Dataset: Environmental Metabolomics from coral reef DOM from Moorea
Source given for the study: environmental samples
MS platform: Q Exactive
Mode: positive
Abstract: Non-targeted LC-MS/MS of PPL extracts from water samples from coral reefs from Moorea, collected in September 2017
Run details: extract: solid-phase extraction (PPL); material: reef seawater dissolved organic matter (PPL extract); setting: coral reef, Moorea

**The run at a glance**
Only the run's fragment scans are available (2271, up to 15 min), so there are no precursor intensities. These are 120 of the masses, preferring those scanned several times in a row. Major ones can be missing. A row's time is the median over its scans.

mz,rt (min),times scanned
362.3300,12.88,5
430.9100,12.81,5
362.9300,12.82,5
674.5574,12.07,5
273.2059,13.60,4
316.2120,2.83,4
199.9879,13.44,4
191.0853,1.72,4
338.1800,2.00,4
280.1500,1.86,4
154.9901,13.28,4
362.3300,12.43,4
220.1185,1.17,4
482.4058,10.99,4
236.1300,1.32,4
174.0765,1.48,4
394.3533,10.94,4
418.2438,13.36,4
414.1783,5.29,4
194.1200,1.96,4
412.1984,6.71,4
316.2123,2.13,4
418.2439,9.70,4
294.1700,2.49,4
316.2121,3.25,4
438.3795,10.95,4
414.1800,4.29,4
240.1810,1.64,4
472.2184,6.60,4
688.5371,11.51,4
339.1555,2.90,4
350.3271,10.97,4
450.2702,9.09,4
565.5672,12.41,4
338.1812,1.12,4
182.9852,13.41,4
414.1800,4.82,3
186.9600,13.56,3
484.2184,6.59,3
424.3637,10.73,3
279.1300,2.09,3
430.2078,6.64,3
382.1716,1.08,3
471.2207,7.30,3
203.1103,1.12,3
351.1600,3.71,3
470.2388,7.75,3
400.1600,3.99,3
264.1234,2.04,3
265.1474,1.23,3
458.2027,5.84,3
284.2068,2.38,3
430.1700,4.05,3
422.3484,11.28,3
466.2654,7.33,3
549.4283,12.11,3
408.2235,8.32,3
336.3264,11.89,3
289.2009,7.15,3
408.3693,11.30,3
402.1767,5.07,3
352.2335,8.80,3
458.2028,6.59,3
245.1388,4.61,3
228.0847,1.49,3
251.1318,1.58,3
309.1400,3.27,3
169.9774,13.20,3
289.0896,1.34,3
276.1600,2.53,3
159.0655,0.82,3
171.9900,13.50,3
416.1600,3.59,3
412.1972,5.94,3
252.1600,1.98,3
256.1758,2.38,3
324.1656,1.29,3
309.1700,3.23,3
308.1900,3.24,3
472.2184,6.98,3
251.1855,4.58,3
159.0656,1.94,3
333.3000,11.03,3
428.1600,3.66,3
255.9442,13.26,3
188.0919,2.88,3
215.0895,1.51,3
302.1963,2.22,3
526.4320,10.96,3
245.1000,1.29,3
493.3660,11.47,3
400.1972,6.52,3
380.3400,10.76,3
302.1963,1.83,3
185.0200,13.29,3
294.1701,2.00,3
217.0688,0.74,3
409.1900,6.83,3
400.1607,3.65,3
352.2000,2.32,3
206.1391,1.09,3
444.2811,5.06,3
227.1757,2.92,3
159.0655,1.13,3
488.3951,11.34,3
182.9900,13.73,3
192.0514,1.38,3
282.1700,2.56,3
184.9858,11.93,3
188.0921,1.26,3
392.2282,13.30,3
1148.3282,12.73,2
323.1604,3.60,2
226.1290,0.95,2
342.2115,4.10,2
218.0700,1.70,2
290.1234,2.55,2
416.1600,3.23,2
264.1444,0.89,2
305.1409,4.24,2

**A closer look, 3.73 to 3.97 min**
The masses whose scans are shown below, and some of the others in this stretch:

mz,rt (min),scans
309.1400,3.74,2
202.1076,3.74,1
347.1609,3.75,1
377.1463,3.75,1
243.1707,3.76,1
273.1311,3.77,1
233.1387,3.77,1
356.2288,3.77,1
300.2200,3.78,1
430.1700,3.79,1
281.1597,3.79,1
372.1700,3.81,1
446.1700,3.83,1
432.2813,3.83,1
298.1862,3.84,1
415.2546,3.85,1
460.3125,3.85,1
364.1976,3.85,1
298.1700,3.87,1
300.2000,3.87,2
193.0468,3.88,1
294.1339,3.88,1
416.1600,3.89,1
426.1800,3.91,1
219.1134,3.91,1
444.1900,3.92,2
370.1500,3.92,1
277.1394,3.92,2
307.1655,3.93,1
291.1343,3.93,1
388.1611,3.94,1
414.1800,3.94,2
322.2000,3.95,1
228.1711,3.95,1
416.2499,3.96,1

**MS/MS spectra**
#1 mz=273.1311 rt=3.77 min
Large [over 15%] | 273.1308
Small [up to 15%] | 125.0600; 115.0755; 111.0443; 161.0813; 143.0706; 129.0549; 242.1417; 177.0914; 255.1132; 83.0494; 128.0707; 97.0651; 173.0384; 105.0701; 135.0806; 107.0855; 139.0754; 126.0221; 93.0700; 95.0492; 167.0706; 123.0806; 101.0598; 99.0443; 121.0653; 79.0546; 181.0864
Fragments with one fitting formula: 161.0813 C7H13O4+, 135.0806 C9H11O+, 128.0707 C6H10NO2+, 123.0806 C8H11O+, 121.0653 C8H9O+, 115.0755 C6H11O2+, 107.0855 C8H11+, 105.0701 C8H9+, 101.0598 C5H9O2+, 97.0651 C6H9O+, 95.0492 C6H7O+, 93.0700 C7H9+, 83.0494 C5H7O+, 79.0546 C6H7+. No formula scored well. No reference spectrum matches.

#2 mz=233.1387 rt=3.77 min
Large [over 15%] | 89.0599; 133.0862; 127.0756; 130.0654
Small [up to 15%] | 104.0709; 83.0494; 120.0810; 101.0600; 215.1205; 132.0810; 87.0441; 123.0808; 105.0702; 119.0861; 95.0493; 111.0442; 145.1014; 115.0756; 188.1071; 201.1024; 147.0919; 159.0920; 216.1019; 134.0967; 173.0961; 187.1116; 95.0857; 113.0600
Fragments with one fitting formula: 133.0862 C6H13O3+, 130.0654 C9H8N+, 127.0756 C7H11O2+, 120.0810 C8H10N+, 89.0599 C4H9O2+, 83.0494 C5H7O+. No formula scored well. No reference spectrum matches.

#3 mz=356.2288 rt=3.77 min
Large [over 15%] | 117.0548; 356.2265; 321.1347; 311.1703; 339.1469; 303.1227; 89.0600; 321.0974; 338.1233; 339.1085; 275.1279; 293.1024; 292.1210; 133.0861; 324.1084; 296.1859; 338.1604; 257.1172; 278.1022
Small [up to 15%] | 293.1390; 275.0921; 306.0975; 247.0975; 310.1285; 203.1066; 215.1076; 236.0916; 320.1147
Ion formula probably C15H34NO8+. Much of the strong signal is not assigned to this ion.

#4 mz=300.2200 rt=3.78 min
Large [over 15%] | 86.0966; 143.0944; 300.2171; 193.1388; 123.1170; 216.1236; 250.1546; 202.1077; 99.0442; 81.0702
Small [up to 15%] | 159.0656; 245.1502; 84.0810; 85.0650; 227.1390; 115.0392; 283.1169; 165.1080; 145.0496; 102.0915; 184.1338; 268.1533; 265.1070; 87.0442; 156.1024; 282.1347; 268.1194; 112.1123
Fragments with one fitting formula: 123.1170 C9H15+, 99.0442 C5H7O2+, 87.0442 C4H7O2+, 86.0966 C5H12N+, 85.0650 C5H9O+, 84.0810 C5H10N+, 81.0702 C6H9+. No formula scored well. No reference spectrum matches.

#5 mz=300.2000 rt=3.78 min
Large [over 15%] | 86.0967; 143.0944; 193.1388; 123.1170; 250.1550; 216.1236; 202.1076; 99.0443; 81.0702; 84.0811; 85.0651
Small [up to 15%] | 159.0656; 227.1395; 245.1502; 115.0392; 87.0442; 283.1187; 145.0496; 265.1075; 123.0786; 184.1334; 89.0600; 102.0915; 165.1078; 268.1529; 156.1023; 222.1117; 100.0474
Fragments with one fitting formula: 156.1023 C8H14NO2+, 123.1170 C9H15+, 102.0915 C5H12NO+, 99.0443 C5H7O2+, 89.0600 C4H9O2+, 87.0442 C4H7O2+, 86.0967 C5H12N+, 85.0651 C5H9O+, 84.0811 C5H10N+, 81.0702 C6H9+. No formula scored well. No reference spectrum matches.

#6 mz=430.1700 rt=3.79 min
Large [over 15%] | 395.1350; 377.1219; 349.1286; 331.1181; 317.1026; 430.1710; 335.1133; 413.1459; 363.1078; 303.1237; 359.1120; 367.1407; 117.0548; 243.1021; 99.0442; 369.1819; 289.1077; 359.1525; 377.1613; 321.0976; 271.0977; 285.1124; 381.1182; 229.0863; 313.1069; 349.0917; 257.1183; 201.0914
C19H28NO10+; most likely C19H24O10 as [M+NH4]+. No structure assigned.
Peak formulas, by exact mass:
- m/z 430.1710 precursor
- m/z 413.1459 C19H25O10+ (NH3 lost)
- m/z 395.1350 C19H23O9+ (H2O + NH3 lost)
- m/z 381.1182 C18H21O9+
- m/z 363.1078 C18H19O8+
- m/z 359.1120 C19H19O7+
- m/z 349.1286 C18H21O7+
- m/z 349.0917 C17H17O8+
- m/z 335.1133 C17H19O7+
- m/z 331.1181 C18H19O6+
- m/z 321.0976 C16H17O7+
- m/z 317.1026 C17H17O6+
- m/z 313.1069 C18H17O5+
- m/z 303.1237 C17H19O5+
- m/z 289.1077 C16H17O5+
- m/z 285.1124 C17H17O4+
- m/z 271.0977 C16H15O4+
- m/z 257.1183 C16H17O3+
- m/z 229.0863 C14H13O3+
- m/z 201.0914 C13H13O2+
- m/z 117.0548 C5H9O3+
- m/z 99.0442 C5H7O2+

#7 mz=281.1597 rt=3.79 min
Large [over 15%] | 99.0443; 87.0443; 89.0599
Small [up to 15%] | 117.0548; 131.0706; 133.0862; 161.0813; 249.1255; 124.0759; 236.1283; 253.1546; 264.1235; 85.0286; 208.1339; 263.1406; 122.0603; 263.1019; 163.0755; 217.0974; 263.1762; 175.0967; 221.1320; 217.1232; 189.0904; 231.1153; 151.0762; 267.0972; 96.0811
C12H25O7+; most likely C12H24O7 as [M+H]+. No structure assigned.
Peak formulas, by exact mass:
- m/z 161.0813 C7H13O4+
- m/z 133.0862 C6H13O3+
- m/z 131.0706 C6H11O3+
- m/z 117.0548 C5H9O3+
- m/z 99.0443 C5H7O2+
- m/z 89.0599 C4H9O2+
- m/z 87.0443 C4H7O2+

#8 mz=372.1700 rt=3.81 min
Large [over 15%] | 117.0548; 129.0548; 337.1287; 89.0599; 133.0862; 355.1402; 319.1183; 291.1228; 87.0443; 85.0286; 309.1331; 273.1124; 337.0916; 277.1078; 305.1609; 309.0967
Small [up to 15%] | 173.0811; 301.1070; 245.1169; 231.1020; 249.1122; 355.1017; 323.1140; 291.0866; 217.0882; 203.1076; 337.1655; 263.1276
Reads as metal adduct ion. This scan alone may not settle the call.

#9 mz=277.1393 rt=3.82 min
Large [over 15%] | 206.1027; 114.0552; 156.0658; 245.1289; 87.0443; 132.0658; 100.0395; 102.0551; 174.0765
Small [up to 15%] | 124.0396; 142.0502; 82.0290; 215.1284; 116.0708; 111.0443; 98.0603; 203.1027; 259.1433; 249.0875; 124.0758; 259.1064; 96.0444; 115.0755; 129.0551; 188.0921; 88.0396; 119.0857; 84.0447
Ion formula C11H21N2O6+; adduct and structure open. Class: Carboxylic acids and derivatives.
Peak formulas, by exact mass:
- m/z 206.1027 C8H16NO5+ (C3H5NO lost)
- m/z 174.0765 C7H12NO4+
- m/z 156.0658 C7H10NO3+
- m/z 142.0502 C6H8NO3+
- m/z 132.0658 C5H10NO3+
- m/z 124.0396 C6H6NO2+
- m/z 116.0708 C5H10NO2+
- m/z 114.0552 C5H8NO2+
- m/z 102.0551 C4H8NO2+
- m/z 100.0395 C4H6NO2+
- m/z 87.0443 C4H7O2+
- m/z 82.0290 C4H4NO+

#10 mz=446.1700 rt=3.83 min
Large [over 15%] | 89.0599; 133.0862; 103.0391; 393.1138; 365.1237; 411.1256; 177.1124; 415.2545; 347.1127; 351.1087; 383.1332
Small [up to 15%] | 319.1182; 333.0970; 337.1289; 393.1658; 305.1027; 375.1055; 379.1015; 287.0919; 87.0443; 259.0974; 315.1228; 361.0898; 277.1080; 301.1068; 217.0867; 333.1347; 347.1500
Fragments with one fitting formula: 133.0862 C6H13O3+, 103.0391 C4H7O3+, 89.0599 C4H9O2+, 87.0443 C4H7O2+. No formula scored well. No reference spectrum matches.

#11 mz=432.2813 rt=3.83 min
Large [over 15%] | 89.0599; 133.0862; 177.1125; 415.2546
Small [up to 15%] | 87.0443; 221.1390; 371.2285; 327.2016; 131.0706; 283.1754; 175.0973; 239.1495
[M+NH4]+ of C18H38O10, probably Nonaethylene glycol, OCCOCCOCCOCCOCCOCCOCCOCCOCCO.
Peak formulas, by exact mass:
- m/z 415.2546 C18H39O10+ (NH3 lost)
- m/z 221.1390 C10H21O5+ from *CCOCCOCCOCCOCCO
- m/z 177.1125 C8H17O4+ from *CCOCCOCCOCCO
- m/z 133.0862 C6H13O3+ from *CCOCCOCCO
- m/z 89.0599 C4H9O2+ from *CCOCCO
- m/z 87.0443 C4H7O2+
Candidates for C18H38O10 [M+NH4]+, with the chance of each:
- 0.88 Nonaethylene glycol, OCCOCCOCCOCCOCCOCCOCCOCCOCCO
- 0.12 none of these

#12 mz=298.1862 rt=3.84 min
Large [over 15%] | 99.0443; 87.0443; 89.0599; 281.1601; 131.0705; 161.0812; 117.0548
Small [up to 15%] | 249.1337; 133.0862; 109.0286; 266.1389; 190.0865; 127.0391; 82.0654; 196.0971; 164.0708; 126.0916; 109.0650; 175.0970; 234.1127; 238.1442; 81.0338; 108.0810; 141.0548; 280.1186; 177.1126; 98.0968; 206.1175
Elutes with scan 7, and the two masses fit one molecule, C12H24O7, as [M+H]+ there and [M+NH4]+ here. That would make the ion C12H28NO7+.
Peak formulas, by exact mass:
- m/z 281.1601 C12H25O7+ (NH3 lost)
- m/z 249.1337 C11H21O6+
- m/z 196.0971 C10H14NO3+
- m/z 161.0812 C7H13O4+
- m/z 133.0862 C6H13O3+
- m/z 131.0705 C6H11O3+
- m/z 127.0391 C6H7O3+
- m/z 117.0548 C5H9O3+
- m/z 109.0650 C7H9O+
- m/z 109.0286 C6H5O2+
- m/z 99.0443 C5H7O2+
- m/z 89.0599 C4H9O2+
- m/z 87.0443 C4H7O2+

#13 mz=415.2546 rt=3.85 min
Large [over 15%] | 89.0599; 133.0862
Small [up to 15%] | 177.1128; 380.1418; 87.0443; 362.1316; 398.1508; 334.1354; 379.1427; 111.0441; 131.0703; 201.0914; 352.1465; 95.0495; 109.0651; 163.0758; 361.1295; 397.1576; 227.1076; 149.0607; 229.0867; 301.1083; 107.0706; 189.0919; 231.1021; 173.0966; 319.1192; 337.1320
Comes out with scan 11, and the two masses fit one molecule, C18H38O10, as [M+NH4]+ there and [M+H]+ here. [M+H]+ of C18H38O10, probably Nonaethylene glycol, OCCOCCOCCOCCOCCOCCOCCOCCOCCO.
Peak formulas, by exact mass:
- m/z 177.1128 C8H17O4+ from *CCOCCOCCOCCO
- m/z 133.0862 C6H13O3+ from *CCOCCOCCO
- m/z 89.0599 C4H9O2+ from *CCOCCO
- m/z 87.0443 C4H7O2+
Candidates for C18H38O10 [M+H]+, with the chance of each:
- 0.88 Nonaethylene glycol, OCCOCCOCCOCCOCCOCCOCCOCCOCCO
- 0.12 none of these

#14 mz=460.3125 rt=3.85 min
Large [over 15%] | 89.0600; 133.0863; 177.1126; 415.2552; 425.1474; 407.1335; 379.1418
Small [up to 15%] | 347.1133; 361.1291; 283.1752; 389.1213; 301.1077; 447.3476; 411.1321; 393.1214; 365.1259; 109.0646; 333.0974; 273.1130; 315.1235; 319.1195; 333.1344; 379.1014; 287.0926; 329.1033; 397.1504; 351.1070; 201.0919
C20H46NO10+; most likely C20H42O10 as [M+NH4]+. No structure assigned.
Peak formulas, by exact mass:
- m/z 415.2552 C18H39O10+ (C2H7N lost)
- m/z 283.1752 C12H27O7+
- m/z 201.0919 C13H13O2+
- m/z 177.1126 C8H17O4+
- m/z 133.0863 C6H13O3+
- m/z 109.0646 C7H9O+
- m/z 89.0600 C4H9O2+

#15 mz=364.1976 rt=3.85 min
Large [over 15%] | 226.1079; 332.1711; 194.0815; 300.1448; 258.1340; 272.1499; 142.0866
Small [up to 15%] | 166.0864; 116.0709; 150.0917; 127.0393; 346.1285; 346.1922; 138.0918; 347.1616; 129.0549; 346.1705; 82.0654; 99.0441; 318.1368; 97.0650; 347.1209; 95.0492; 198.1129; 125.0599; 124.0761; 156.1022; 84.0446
Neutral losses: CH4O to 332.1711. Fragments with one fitting formula: 150.0917 C9H12NO+, 142.0866 C7H12NO2+, 138.0918 C8H12NO+, 129.0549 C6H9O3+, 127.0393 C6H7O3+, 116.0709 C5H10NO2+, 99.0441 C5H7O2+, 82.0654 C5H8N+. Formula candidates: C16H30NO8+, score 0.18. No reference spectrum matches.

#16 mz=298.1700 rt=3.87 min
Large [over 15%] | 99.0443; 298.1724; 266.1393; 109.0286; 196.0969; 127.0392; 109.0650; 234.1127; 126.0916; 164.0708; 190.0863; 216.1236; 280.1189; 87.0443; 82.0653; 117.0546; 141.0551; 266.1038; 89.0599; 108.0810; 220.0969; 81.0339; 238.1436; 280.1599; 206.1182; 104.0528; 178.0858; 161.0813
Neutral losses: H2O to 280.1599. Fragments with one fitting formula: 126.0916 C7H12NO+, 109.0650 C7H9O+, 108.0810 C7H10N+, 89.0599 C4H9O2+, 87.0443 C4H7O2+, 82.0653 C5H8N+, 81.0339 C5H5O+. No formula scored well. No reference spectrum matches.

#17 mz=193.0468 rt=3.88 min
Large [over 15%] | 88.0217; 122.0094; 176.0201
[M+H]+ of C6H12N2OS2, probably (3-amino-3-oxopropyl) N,N-dimethylcarbamodithioate, CN(C)C(=S)SCCC(N)=O.
Peak formulas, by exact mass:
- m/z 176.0201 C6H10NOS2+ (NH3 lost)
- m/z 122.0094 C3H8NS2+ (C3H5NO lost)
- m/z 88.0217 C3H6NS+
Candidates for C6H12N2OS2 [M+H]+, with the chance of each:
- 0.72 (3-amino-3-oxopropyl) N,N-dimethylcarbamodithioate, CN(C)C(=S)SCCC(N)=O
- 0.28 none of these

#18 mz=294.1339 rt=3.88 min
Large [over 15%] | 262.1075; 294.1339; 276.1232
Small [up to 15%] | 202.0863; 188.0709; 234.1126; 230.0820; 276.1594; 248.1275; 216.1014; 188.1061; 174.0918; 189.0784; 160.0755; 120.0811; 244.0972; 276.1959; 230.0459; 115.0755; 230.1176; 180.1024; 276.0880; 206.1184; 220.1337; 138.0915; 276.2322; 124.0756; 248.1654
C15H20NO5+; most likely C15H19NO5 as [M+H]+. No structure assigned.
Peak formulas, by exact mass:
- m/z 294.1339 precursor
- m/z 276.1232 C15H18NO4+ (H2O lost)
- m/z 262.1075 C14H16NO4+ (CH4O lost)
- m/z 248.1275 C14H18NO3+ (CH2O2 lost)
- m/z 234.1126 C13H16NO3+ (C2H4O2 lost)
- m/z 230.0820 C13H12NO3+
- m/z 216.1014 C13H14NO2+ (C2H6O3 lost)
- m/z 202.0863 C12H12NO2+ (C3H8O3 lost)
- m/z 188.0709 C11H10NO2+
- m/z 174.0918 C11H12NO+
- m/z 160.0755 C10H10NO+
- m/z 120.0811 C8H10N+

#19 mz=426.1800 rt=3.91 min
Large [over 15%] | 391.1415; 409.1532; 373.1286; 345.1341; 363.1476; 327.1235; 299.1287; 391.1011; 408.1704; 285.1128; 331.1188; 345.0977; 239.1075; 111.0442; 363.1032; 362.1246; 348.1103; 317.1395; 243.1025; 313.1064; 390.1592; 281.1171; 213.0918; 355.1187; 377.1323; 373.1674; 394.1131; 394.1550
Likely iron adduct ion: FeC17H35N2O5Na+.

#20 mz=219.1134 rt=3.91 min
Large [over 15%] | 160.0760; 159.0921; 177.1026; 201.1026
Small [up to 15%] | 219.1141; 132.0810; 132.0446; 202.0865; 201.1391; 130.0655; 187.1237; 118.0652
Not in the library, but it fragments like C5:0 Serotonin (CCCCC(=O)NCCc1c[nH]c2ccc(O)cc12) offset by -42.0470 = -C3H6. Ion C12H15N2O2+, neutral C12H14N2O2.
Peak formulas, by exact mass:
- m/z 219.1141 precursor
- m/z 202.0865 C12H12NO2+ (NH3 lost)
- m/z 201.1026 C12H13N2O+ (H2O lost)
- m/z 177.1026 C10H13N2O+ (C2H2O lost)
- m/z 160.0760 C10H10NO+ (C2H5NO lost)
- m/z 159.0921 C10H11N2+ (C2H4O2 lost)
- m/z 132.0810 C9H10N+ (C3H5NO2 lost)
- m/z 132.0446 C8H6NO+ (C4H9NO lost)

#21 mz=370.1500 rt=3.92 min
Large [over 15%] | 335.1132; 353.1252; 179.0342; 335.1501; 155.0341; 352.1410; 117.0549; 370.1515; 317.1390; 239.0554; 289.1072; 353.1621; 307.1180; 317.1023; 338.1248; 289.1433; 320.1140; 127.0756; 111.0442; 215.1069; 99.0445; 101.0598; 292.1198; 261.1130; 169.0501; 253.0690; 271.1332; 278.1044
Ion formula C17H24NO8+; adduct and structure open.
Peak formulas, by exact mass:
- m/z 370.1515 precursor
- m/z 338.1248 C16H20NO7+ (CH4O lost)
- m/z 335.1132 C17H19O7+ (H2O + NH3 lost)
- m/z 320.1140 C16H18NO6+
- m/z 317.1023 C17H17O6+ (2 H2O + NH3 lost)
- m/z 307.1180 C16H19O6+ (CH5NO2 lost)
- m/z 289.1072 C16H17O5+
- m/z 261.1130 C15H17O4+
- m/z 239.0554 C11H11O6+
- m/z 215.1069 C14H15O2+
- m/z 179.0342 C9H7O4+
- m/z 169.0501 C8H9O4+
- m/z 155.0341 C7H7O4+
- m/z 127.0756 C7H11O2+
- m/z 117.0549 C5H9O3+
- m/z 111.0442 C6H7O2+
- m/z 101.0598 C5H9O2+
- m/z 99.0445 C5H7O2+

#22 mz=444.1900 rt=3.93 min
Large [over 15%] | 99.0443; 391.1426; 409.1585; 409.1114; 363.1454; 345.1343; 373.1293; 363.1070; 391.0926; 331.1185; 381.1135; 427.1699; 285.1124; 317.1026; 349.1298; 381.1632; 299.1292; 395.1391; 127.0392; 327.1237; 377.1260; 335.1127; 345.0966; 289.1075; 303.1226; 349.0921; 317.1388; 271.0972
Fragments with one fitting formula: 127.0392 C6H7O3+, 99.0443 C5H7O2+. No formula scored well. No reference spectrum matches.

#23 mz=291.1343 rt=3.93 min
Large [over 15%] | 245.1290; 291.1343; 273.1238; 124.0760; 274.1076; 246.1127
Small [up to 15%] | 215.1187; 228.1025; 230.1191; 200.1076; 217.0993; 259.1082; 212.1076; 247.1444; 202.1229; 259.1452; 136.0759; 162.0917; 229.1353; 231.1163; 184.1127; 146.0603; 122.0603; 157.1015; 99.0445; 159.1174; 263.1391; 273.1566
Ion formula C15H19N2O4+; adduct and structure open.
Peak formulas, by exact mass:
- m/z 291.1343 precursor
- m/z 274.1076 C15H16NO4+ (NH3 lost)
- m/z 273.1238 C15H17N2O3+ (H2O lost)
- m/z 259.1082 C14H15N2O3+ (CH4O lost)
- m/z 247.1444 C14H19N2O2+ (CO2 lost)
- m/z 246.1127 C14H16NO3+ (CH3NO lost)
- m/z 245.1290 C14H17N2O2+ (CH2O2 lost)
- m/z 228.1025 C14H14NO2+ (CH5NO2 lost)
- m/z 215.1187 C13H15N2O+ (C2H4O3 lost)
- m/z 212.1076 C14H14NO+ (CH5NO3 lost)
- m/z 202.1229 C13H16NO+ (C2H3NO3 lost)
- m/z 200.1076 C13H14NO+ (C2H5NO3 lost)
- m/z 124.0760 C7H10NO+

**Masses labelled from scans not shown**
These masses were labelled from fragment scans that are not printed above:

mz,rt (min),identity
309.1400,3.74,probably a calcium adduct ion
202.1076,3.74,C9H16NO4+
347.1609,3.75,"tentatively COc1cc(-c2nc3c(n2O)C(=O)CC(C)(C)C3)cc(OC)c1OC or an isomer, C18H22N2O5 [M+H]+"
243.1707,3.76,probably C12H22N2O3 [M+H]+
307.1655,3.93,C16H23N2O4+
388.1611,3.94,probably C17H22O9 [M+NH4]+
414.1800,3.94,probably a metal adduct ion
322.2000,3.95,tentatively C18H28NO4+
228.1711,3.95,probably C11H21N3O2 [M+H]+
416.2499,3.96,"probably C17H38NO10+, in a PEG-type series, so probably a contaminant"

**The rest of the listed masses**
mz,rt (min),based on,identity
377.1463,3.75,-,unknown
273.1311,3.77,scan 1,unknown
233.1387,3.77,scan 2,unknown
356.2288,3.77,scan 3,"tentatively C15H34NO8+ (the spectrum may be mixed), in a PEG-type series, so probably a contaminant"
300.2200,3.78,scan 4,unknown
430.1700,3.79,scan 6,probably C19H24O10 [M+NH4]+
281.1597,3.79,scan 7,probably C12H24O7 [M+H]+
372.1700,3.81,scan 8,probably a metal adduct ion
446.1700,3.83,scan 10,unknown
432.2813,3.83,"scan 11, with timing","probably [M+NH4]+ of the molecule that gives 415.2546 (likely Nonaethylene glycol), usually a lab contaminant"
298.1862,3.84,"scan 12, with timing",probably [M+NH4]+ of the molecule that gives 281.1597 (C12H24O7)
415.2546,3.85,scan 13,"likely Nonaethylene glycol, C18H38O10 [M+H]+, usually a lab contaminant"
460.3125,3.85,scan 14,"probably C20H42O10 [M+NH4]+, in a PEG-type series, so probably a contaminant"
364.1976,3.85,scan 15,unknown
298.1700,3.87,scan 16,unknown
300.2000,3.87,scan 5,unknown
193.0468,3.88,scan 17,"likely (3-amino-3-oxopropyl) N,N-dimethylcarbamodithioate, C6H12N2OS2 [M+H]+, usually a lab contaminant"
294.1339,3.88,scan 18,probably C15H19NO5 [M+H]+
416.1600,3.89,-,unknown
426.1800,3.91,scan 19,probably an iron adduct ion
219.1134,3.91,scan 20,C12H15N2O2+
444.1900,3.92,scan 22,unknown
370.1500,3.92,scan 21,C17H24NO8+
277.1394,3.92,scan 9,C11H21N2O6+
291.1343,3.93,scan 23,C15H19N2O4+

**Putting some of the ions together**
- At 3.79 min, 2 masses probably come from one molecule, C12H24O7: 281.1597 [M+H]+ and 298.1862 [M+NH4]+.
- At 3.85 min, 2 masses probably come from one molecule, likely Nonaethylene glycol (C18H38O10), usually a lab contaminant: 415.2546 [M+H]+ and 432.2813 [M+NH4]+.